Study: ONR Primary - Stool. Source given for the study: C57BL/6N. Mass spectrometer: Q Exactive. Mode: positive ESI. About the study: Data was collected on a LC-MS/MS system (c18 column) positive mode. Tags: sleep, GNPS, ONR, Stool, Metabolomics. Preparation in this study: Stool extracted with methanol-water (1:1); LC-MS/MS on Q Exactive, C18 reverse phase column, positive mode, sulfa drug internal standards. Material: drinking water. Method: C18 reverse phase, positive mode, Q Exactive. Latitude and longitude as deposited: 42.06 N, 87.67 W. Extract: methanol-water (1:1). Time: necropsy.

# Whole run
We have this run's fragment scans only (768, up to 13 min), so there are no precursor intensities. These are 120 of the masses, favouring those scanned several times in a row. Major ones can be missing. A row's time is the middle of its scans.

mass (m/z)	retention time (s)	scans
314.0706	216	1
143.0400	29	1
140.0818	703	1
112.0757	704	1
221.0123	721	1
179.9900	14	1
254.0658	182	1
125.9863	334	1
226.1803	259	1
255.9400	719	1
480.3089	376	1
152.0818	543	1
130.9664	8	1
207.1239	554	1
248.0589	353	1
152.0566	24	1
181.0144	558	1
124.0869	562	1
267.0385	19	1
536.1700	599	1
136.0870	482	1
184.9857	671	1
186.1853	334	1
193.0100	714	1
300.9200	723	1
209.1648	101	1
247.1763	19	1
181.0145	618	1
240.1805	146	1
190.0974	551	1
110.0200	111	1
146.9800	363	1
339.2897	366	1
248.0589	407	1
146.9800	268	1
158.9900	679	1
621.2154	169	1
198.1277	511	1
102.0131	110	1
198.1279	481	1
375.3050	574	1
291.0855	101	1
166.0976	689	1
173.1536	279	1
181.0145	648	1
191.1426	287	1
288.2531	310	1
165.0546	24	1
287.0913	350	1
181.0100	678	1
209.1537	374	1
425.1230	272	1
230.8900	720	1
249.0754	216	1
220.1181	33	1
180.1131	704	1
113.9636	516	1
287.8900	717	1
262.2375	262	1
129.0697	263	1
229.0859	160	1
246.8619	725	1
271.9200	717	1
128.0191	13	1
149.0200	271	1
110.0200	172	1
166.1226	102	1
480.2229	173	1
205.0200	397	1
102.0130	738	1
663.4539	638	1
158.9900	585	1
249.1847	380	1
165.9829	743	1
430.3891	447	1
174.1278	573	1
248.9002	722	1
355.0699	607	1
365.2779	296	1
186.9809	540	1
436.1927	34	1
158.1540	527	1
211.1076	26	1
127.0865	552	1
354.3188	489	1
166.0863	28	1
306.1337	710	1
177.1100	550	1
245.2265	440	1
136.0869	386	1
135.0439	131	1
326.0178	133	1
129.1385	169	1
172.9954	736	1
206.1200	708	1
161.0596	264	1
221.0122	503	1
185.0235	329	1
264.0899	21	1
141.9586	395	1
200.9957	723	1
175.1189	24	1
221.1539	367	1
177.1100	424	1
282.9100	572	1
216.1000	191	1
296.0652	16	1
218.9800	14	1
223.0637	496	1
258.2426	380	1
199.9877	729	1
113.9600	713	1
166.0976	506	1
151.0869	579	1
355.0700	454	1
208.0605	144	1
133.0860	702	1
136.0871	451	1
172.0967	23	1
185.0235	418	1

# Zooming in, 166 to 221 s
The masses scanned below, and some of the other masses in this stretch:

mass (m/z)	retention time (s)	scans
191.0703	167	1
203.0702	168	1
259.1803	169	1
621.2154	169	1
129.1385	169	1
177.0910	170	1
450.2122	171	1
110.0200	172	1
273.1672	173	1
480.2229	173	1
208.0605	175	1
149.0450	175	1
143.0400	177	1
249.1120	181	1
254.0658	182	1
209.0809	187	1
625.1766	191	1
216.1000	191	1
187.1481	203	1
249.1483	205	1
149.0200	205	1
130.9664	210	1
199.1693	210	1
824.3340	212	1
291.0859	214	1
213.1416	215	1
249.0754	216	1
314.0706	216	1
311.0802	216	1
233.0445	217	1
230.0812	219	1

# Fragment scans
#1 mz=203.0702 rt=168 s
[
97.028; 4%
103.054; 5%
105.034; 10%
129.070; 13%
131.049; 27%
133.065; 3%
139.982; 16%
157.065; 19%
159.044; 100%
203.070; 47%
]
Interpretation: The ion is C12H11O3+.
Fragment ions: m/z 103.054 C8H7+ | m/z 105.034 C7H5O+ (loss of C5H6O2) | m/z 129.070 C10H9+ (loss of C2H2O3) | m/z 131.049 C9H7O+ (loss of C3H4O2) | m/z 157.065 C11H9O+ (loss of CH2O2) | m/z 159.044 C10H7O2+ (loss of C2H4O) | m/z 203.070 C12H11O3+ (precursor)

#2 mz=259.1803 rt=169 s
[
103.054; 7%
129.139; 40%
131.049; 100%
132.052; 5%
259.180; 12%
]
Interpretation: Likely formula C16H22N2O ([M+H]+, ion C16H23N2O+). Class: Cinnamic acids and derivatives.
Fragment ions: m/z 103.054 C8H7+ | m/z 129.139 C7H17N2+ | m/z 131.049 C9H7O+ | m/z 259.180 C16H23N2O+ (precursor)
Chance of each structure for C16H22N2O [M+H]+: CC1CN(C(=O)C=Cc2ccccc2)C(C)CN1C 0.35 | none of these 0.65

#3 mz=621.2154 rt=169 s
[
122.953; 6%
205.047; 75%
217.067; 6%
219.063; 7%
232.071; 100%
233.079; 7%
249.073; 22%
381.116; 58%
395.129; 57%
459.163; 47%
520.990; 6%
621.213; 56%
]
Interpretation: Likely formula C28H38O14 ([M+Na]+, ion C28H38NaO14+). Class: Lignan glycosides.
Fragment ions: m/z 205.047 C9H10NaO4+ | m/z 219.063 C10H12NaO4+ | m/z 232.071 C11H13NaO4+• | m/z 233.079 C11H14NaO4+ | m/z 249.073 C11H14NaO5+ | m/z 381.116 C16H22NaO9+ | m/z 459.163 C22H28NaO9+ | m/z 621.213 C28H38NaO14+ (precursor)
Chance of each structure for C28H38O14 [M+Na]+: COc1cc(C=CCO)cc(OC)c1OC(CO)C(O)c1cc(OC)c(OC2OC(CO)C(O)C(O)C2O)c(OC)c1 0.44 | COc1cc(C(O)C(COC2OC(CO)C(O)C(O)C2O)Oc2c(OC)cc(CC=CO)cc2OC)cc(OC)c1O 0.04 | COc1cc(OC(CO)C(O)c2cc(OC)c(OC3OC(CO)C(O)C(O)C3O)c(OC)c2)c(OC)cc1C=CCO 0.04 | none of these 0.48

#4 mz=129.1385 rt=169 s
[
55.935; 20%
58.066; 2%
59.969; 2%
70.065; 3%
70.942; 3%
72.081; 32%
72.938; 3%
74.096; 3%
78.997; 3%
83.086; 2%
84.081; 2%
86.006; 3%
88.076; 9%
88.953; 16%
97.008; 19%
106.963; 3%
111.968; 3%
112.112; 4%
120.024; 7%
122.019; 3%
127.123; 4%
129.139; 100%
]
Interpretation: Likely formula C7H16N2 ([M+H]+, ion C7H17N2+).

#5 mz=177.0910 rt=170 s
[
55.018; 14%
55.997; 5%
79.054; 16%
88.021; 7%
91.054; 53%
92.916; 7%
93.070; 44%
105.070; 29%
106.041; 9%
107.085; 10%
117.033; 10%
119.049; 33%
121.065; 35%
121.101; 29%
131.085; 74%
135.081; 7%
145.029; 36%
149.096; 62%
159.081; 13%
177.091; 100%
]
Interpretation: The ion is C11H13O2+.
Fragment ions: m/z 55.018 C3H3O+ | m/z 79.054 C6H7+ (loss of C5H6O2) | m/z 91.054 C7H7+ (loss of C4H6O2) | m/z 93.070 C7H9+ (loss of C4H4O2) | m/z 105.070 C8H9+ (loss of C3H4O2) | m/z 106.041 C7H6O+• | m/z 107.085 C8H11+ (loss of C3H2O2) | m/z 117.033 C8H5O+ (loss of C3H8O) | m/z 119.049 C8H7O+ (loss of C3H6O) | m/z 121.065 C8H9O+ (loss of C3H4O) | m/z 121.101 C9H13+ (loss of C2O2) | m/z 131.085 C10H11+ (loss of CH2O2) | m/z 135.081 C9H11O+ (loss of C2H2O) | m/z 149.096 C10H13O+ (loss of CO) | m/z 159.081 C11H11O+ (loss of H2O) | m/z 177.091 C11H13O2+ (precursor)

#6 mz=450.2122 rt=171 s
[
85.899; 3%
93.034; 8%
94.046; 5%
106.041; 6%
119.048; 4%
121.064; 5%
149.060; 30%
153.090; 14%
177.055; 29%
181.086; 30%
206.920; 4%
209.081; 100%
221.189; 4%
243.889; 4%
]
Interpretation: Likely formula C23H28O8 ([M+NH4]+, ion C23H32NO8+).
Fragment ions: m/z 93.034 C6H5O+ | m/z 121.064 C8H9O+ | m/z 149.060 C9H9O2+ | m/z 153.090 C9H13O2+ | m/z 177.055 C10H9O3+ | m/z 181.086 C10H13O3+ | m/z 209.081 C11H13O4+ | m/z 221.189 C15H25O+

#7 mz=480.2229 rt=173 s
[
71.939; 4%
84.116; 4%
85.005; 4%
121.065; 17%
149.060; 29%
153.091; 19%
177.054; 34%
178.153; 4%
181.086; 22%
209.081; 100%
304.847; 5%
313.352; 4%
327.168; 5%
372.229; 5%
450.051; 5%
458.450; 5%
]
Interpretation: Likely formula C24H30O9 ([M+NH4]+, ion C24H34NO9+).
Fragment ions: m/z 121.065 C8H9O+ | m/z 149.060 C9H9O2+ | m/z 153.091 C9H13O2+ | m/z 177.054 C10H9O3+ | m/z 181.086 C10H13O3+ | m/z 209.081 C11H13O4+

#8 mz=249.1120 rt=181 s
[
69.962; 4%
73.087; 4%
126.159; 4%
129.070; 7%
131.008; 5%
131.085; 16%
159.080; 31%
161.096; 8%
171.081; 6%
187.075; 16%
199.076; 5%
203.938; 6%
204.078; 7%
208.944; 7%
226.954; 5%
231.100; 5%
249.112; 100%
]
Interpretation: The ion is C14H17O4+.
Fragment ions: m/z 129.070 C10H9+ | m/z 131.085 C10H11+ | m/z 159.080 C11H11O+ (loss of C3H6O3) | m/z 161.096 C11H13O+ (loss of C3H4O3) | m/z 171.081 C12H11O+ (loss of C2H6O3) | m/z 187.075 C12H11O2+ (loss of C2H6O2) | m/z 204.078 C12H12O3+• | m/z 249.112 C14H17O4+ (precursor)

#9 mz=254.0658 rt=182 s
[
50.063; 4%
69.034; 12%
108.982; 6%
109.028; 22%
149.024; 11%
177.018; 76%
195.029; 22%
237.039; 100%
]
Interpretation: Best ion formula, uncertain: C11H12NO6+.
Fragment ions: m/z 69.034 C4H5O+ | m/z 109.028 C6H5O2+ | m/z 149.024 C8H5O3+ | m/z 177.018 C9H5O4+ (loss of C2H7NO2) | m/z 195.029 C9H7O5+ (loss of C2H5NO) | m/z 237.039 C11H9O6+ (loss of NH3)

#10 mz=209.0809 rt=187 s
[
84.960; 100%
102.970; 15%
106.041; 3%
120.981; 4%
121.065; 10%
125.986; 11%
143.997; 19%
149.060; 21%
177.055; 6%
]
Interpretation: The ion is C11H13O4+. A better scan would help confirm this. Much of the strong signal is not assigned to this ion.

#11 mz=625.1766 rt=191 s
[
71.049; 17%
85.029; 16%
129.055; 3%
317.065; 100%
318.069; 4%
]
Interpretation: [M+H]+, C28H32O16, COc1cc(-c2oc3cc(O)cc(O)c3c(=O)c2OC2OC(COC3OC(C)C(O)C(O)C3O)C(O)C(O)C2O)ccc1O, isorhamnetin-3-O-rutinoside [level 2] The isomer Isorhamnetin 3-O-neohesperidoside (COc1cc(-c2oc3cc(O)cc(O)c3c(=O)c2OC2OC(CO)C(O)C(O)C2OC2OC(C)C(O)C(O)C2O)ccc1O) fits about as well.
Fragment ions: m/z 71.049 C4H7O+ | m/z 85.029 C4H5O2+ | m/z 129.055 C6H9O3+ | m/z 317.065 C16H13O7+

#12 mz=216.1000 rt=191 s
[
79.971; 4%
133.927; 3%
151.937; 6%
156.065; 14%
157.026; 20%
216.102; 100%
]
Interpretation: Mass differences fit C3H9N to 157.026. No formula scored well. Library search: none.

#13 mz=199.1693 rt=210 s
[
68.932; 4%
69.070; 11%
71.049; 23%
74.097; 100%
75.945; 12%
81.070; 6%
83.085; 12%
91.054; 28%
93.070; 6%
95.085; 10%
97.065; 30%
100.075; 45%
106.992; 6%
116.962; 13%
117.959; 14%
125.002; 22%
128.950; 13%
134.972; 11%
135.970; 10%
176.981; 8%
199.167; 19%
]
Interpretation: Likely formula C12H22O2 ([M+H]+, ion C12H23O2+). Much of the strong signal is not assigned to this ion.

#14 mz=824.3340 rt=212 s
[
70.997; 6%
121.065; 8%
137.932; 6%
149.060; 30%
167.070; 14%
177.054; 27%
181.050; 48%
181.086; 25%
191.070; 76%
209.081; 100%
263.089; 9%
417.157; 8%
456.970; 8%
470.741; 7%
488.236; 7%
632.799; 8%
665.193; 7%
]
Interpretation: Likely formula C39H50O18 ([M+NH4]+, ion C39H54NO18+). Class: Lignan glycosides.
Fragment ions: m/z 121.065 C8H9O+ | m/z 149.060 C9H9O2+ | m/z 167.070 C9H11O3+ | m/z 177.054 C10H9O3+ | m/z 181.050 C9H9O4+ | m/z 181.086 C10H13O3+ | m/z 191.070 C11H11O3+ | m/z 209.081 C11H13O4+
Chance of each structure for C39H50O18 [M+NH4]+: COc1cc(C2OCC3C(c4cc(OC)c(OC(CO)C(O)c5cc(OC)c(OC6OC(CO)C(O)C(O)C6O)c(OC)c5)c(OC)c4)OCC23)cc(OC)c1O 0.09 | COc1cc(C(O)C(CO)Oc2c(OC)cc(C3OCC4C(c5cc(OC)c(OC6OC(CO)C(O)C(O)C6O)c(OC)c5)OCC34)cc2OC)cc(OC)c1O 0.07 | none of these 0.84

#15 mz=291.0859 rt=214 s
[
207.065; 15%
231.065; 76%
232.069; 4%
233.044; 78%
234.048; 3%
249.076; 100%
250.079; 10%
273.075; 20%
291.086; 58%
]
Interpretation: Putatively Fonsecin (C15H14O6, [M+H]+): COc1cc(O)cc2cc3c(c(O)c12)C(=O)CC(C)(O)O3.
Fragment ions: m/z 207.065 C11H11O4+ (loss of C4H4O2) | m/z 231.065 C13H11O4+ (loss of C2H4O2) | m/z 233.044 C12H9O5+ (loss of C3H6O) | m/z 249.076 C13H13O5+ (loss of C2H2O) | m/z 273.075 C15H13O5+ (loss of H2O) | m/z 291.086 C15H15O6+ (precursor)

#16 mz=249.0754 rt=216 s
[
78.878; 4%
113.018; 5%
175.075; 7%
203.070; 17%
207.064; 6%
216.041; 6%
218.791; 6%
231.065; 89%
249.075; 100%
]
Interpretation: The ion is C13H13O5+.
Fragment ions: m/z 175.075 C11H11O2+ (loss of C2H2O3) | m/z 203.070 C12H11O3+ (loss of CH2O2) | m/z 207.064 C11H11O4+ (loss of C2H2O) | m/z 231.065 C13H11O4+ (loss of H2O) | m/z 249.075 C13H13O5+ (precursor)

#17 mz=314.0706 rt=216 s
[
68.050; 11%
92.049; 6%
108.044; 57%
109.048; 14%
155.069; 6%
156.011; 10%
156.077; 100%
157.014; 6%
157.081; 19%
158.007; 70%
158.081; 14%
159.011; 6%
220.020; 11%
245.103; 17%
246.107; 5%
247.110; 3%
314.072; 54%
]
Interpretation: Fragments with one fitting formula: 158.081 C7H12NO3+, 108.044 C6H6NO+, 92.049 C6H6N+, 68.050 C4H6N+. No formula scored well. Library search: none.

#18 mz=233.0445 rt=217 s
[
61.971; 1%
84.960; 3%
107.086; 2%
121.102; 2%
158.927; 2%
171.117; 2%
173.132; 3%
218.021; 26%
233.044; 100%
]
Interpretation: Best ion formula, uncertain: C12H9O5+.
Fragment ions: m/z 218.021 C11H6O5+• | m/z 233.044 C12H9O5+ (precursor)
Chance of each structure for C12H8O5 [M+H]+: 8-Hydroxybergapten, COc1c2ccoc2c(O)c2oc(=O)ccc12 0.46 | none of these 0.54

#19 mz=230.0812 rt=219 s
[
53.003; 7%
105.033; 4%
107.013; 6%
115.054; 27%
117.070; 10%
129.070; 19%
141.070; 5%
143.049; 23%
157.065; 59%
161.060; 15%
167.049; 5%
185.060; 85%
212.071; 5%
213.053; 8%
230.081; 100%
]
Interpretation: The ion is C13H12NO3+.
Fragment ions: m/z 53.003 C3HO+ | m/z 105.033 C7H5O+ | m/z 115.054 C9H7+ | m/z 117.070 C9H9+ | m/z 129.070 C10H9+ | m/z 141.070 C11H9+ (loss of C2H3NO3) | m/z 143.049 C10H7O+ (loss of C3H5NO2) | m/z 157.065 C11H9O+ (loss of C2H3NO2) | m/z 161.060 C10H9O2+ (loss of C3H3NO) | m/z 167.049 C12H7O+ (loss of CH5NO2) | m/z 185.060 C12H9O2+ (loss of CH3NO) | m/z 212.071 C13H10NO2+ (loss of H2O) | m/z 230.081 C13H12NO3+ (precursor)

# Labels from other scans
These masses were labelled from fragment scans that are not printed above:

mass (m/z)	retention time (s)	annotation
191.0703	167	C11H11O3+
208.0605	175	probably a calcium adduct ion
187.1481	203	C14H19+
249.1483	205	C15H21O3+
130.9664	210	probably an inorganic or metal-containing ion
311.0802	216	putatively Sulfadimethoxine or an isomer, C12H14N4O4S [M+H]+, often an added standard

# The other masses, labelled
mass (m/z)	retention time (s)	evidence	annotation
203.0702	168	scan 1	C12H11O3+
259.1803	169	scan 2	probably C16H22N2O [M+H]+
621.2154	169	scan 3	probably C28H38O14 [M+Na]+
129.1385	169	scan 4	probably C7H16N2 [M+H]+
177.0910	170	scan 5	C11H13O2+
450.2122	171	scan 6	probably C23H28O8 [M+NH4]+
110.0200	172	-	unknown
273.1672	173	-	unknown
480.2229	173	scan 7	probably C24H30O9 [M+NH4]+
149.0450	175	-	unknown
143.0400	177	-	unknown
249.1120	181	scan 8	C14H17O4+
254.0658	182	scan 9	tentatively C11H12NO6+
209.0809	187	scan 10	probably C11H13O4+ (the spectrum may be mixed)
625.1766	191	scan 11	putatively isorhamnetin-3-O-rutinoside or an isomer, C28H32O16 [M+H]+
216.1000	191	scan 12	unknown
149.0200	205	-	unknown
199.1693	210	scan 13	probably C12H22O2 [M+H]+ (the spectrum may be mixed)
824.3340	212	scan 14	probably C39H50O18 [M+NH4]+
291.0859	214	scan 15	putatively Fonsecin, C15H14O6 [M+H]+
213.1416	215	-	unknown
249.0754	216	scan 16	C13H13O5+
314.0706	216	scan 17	unknown
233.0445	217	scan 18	tentatively C12H9O5+
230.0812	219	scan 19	C13H12NO3+